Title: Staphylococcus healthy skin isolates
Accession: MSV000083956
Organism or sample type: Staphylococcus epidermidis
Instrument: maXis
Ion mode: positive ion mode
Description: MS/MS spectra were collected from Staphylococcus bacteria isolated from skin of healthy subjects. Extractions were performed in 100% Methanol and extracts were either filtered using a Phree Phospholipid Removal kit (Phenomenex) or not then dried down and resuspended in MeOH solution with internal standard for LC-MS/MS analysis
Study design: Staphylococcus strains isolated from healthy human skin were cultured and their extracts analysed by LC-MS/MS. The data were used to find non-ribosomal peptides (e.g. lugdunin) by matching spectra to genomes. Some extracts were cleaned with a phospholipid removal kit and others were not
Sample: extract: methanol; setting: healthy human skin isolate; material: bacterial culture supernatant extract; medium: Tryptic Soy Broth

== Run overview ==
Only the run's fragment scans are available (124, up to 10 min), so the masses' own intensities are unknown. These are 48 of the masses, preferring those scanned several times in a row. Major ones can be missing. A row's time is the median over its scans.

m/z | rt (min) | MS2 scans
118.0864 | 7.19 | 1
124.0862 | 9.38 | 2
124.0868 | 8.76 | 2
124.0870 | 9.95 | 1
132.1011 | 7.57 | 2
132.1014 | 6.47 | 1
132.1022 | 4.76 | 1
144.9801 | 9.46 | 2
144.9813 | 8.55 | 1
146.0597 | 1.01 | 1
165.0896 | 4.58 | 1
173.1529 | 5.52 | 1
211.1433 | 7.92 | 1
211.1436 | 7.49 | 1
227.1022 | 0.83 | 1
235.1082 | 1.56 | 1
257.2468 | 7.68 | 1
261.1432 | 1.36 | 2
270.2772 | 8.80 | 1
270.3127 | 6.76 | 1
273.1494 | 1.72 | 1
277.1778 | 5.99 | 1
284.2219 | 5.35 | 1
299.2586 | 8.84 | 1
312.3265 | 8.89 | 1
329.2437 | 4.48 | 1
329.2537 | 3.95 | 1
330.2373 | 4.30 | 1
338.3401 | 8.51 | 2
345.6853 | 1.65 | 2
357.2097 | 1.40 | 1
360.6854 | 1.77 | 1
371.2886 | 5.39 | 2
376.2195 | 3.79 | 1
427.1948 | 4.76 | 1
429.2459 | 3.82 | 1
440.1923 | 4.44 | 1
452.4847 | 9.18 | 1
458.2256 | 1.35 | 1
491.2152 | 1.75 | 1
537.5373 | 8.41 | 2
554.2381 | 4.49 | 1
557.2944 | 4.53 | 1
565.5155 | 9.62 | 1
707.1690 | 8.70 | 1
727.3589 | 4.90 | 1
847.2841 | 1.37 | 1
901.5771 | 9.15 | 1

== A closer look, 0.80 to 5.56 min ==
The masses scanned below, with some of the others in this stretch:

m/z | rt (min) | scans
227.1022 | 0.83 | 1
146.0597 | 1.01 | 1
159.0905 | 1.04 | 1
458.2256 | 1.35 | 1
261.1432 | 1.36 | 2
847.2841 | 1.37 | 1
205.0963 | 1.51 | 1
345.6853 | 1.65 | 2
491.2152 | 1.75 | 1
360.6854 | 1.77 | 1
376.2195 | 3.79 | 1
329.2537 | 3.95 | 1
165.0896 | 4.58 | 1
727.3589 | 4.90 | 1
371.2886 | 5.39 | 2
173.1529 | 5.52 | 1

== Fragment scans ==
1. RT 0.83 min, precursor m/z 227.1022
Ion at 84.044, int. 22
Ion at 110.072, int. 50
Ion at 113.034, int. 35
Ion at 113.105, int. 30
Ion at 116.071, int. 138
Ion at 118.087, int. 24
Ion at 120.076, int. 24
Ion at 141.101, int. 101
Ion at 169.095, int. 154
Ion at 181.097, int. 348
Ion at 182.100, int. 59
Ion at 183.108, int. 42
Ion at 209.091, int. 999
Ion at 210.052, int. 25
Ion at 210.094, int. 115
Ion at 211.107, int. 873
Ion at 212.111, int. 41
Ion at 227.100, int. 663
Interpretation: Ion formula probably C10H15N2O4+. Estimated probability 0.66.
Fragment ions:
- 227.100: C10H15N2O4+ precursor
- 209.091: C10H13N2O3+ (loss of H2O)
- 181.097: C9H13N2O2+ (loss of CH2O2)
- 169.095: C8H13N2O2+ (loss of C2H2O2)
- 141.101: C7H13N2O+ (loss of C3H2O3)
- 116.071: C5H10NO2+
Possible structures for C10H14N2O4 [M+H]+ (probability):
- Cyclo(Pro-Glu), O=C(O)CCC1NC(=O)C2CCCN2C1=O 35%
- something else 65%

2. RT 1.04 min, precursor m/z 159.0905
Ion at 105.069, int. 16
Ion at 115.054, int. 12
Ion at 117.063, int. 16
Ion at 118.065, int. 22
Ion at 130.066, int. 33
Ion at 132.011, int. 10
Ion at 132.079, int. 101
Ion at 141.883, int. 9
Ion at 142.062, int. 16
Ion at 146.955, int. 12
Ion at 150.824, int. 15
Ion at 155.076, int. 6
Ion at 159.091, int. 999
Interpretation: Likely formula C10H10N2 ([M+H]+, ion C10H11N2+). Estimated probability 0.94.
Fragment ions:
- 159.091: C10H11N2+ precursor
- 132.079: C9H10N+ (loss of HCN)
- 130.066: C9H8N+ (loss of CH3N)
- 118.065: C8H8N+ (loss of C2H3N)
- 115.054: C9H7+ (loss of CH4N2)
- 105.069: C8H9+ (loss of C2H2N2)
Possible structures for C10H10N2 [M+H]+ (probability):
- 1,5-Naphthalenediamine, Nc1cccc2c(N)cccc12 33%
- something else 67%

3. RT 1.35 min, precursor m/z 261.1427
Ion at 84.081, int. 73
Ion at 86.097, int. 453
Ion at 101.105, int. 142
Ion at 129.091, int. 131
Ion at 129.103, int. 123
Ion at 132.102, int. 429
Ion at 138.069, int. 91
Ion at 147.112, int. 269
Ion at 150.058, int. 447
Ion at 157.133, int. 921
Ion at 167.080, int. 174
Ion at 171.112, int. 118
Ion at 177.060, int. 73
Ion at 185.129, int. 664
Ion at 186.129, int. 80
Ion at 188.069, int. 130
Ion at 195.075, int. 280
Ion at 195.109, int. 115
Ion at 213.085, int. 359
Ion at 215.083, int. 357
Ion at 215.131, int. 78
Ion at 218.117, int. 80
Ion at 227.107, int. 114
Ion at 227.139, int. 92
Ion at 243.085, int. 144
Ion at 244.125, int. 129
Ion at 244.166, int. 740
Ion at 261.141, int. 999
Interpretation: Likely formula C11H20N2O5 ([M+H]+, ion C11H21N2O5+). Estimated probability 0.95.
Fragment ions:
- 261.141: C11H21N2O5+ precursor
- 213.085: C9H13N2O4+
- 195.075: C9H11N2O3+
- 185.129: C9H17N2O2+ (loss of C2H4O3)
- 171.112: C8H15N2O2+ (loss of C3H6O3)
- 167.080: C8H11N2O2+
- 157.133: C8H17N2O+
- 147.112: C6H15N2O2+
- 132.102: C6H14NO2+
- 129.103: C6H13N2O+
- 129.091: C7H13O2+
- 86.097: C5H12N+
- 84.081: C5H10N+

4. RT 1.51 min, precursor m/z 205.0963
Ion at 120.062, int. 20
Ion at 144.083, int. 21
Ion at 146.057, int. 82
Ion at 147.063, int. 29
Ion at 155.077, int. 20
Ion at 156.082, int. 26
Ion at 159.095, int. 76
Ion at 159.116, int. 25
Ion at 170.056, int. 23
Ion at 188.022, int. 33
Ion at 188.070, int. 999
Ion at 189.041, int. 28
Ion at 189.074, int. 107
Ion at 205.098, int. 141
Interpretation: Neutral formula C11H12N2O2 ([M+H]+); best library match Tryptophan, SMILES NC(Cc1c[nH]c2ccccc12)C(=O)O. The isomer O=C(O)CNCc1c[nH]c2ccccc12 fits about as well. Compound class: Organoheterocyclic compounds / Indoles and derivatives.
Fragment ions:
- 205.098: C11H13N2O2+ precursor
- 188.070: C11H10NO2+ (loss of NH3)

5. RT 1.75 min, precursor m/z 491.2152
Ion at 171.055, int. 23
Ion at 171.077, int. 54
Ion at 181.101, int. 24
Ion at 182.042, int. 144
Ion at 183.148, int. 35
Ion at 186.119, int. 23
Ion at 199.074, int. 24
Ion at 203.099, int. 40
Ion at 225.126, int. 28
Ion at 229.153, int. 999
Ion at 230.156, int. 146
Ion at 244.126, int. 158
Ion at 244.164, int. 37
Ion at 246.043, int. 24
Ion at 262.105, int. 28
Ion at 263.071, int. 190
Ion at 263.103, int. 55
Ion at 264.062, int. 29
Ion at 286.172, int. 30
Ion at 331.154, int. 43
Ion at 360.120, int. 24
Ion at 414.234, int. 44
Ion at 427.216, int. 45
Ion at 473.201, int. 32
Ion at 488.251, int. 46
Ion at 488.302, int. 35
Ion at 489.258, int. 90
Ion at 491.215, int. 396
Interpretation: Likely formula C20H34N4O8S ([M+H]+, ion C20H35N4O8S+). Estimated probability 0.93.
Fragment ions:
- 491.215: C20H35N4O8S+ precursor
- 229.153: C11H21N2O3+
- 171.077: C7H11N2O3+
Possible structures for C20H34N4O8S [M+H]+ (probability):
- CC(C)CC(NC(=O)C1CCCN1C(=O)C(CC(=O)O)NC(=O)C(N)CCS(C)=O)C(=O)O (in silico) 6%
- CCC(C)C(NC(=O)C1CCCN1C(=O)C(CCS(C)=O)NC(=O)C(N)CC(=O)O)C(=O)O (in silico) 5%
- something else 89%

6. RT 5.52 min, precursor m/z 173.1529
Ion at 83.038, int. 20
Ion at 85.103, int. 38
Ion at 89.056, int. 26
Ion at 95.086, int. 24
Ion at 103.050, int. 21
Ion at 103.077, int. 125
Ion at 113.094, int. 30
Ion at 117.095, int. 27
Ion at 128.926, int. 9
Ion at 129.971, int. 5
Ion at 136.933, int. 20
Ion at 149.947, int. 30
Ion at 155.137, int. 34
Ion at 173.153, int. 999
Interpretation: Likely formula C10H20O2 ([M+H]+, ion C10H21O2+). Estimated probability 0.94.
Fragment ions:
- 173.153: C10H21O2+ precursor
- 113.094: C7H13O+ (loss of C3H8O)
- 103.077: C5H11O2+ (loss of C5H10)
- 95.086: C7H11+
- 85.103: C6H13+ (loss of C4H8O2)

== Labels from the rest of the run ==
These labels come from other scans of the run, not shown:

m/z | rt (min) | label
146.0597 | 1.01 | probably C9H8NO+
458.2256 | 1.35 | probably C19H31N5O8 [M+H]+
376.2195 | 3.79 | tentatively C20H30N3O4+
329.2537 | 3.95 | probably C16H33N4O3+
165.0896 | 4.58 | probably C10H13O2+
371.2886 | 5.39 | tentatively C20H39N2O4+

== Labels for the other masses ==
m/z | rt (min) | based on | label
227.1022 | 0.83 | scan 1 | tentatively C10H15N2O4+
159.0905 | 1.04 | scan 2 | probably C10H10N2 [M+H]+
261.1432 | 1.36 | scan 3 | probably C11H20N2O5 [M+H]+
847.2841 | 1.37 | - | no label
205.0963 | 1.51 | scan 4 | putatively Tryptophan or an isomer, C11H12N2O2 [M+H]+
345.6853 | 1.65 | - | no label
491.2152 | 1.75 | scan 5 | probably C20H34N4O8S [M+H]+
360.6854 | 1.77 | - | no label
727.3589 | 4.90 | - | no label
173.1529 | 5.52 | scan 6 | probably C10H20O2 [M+H]+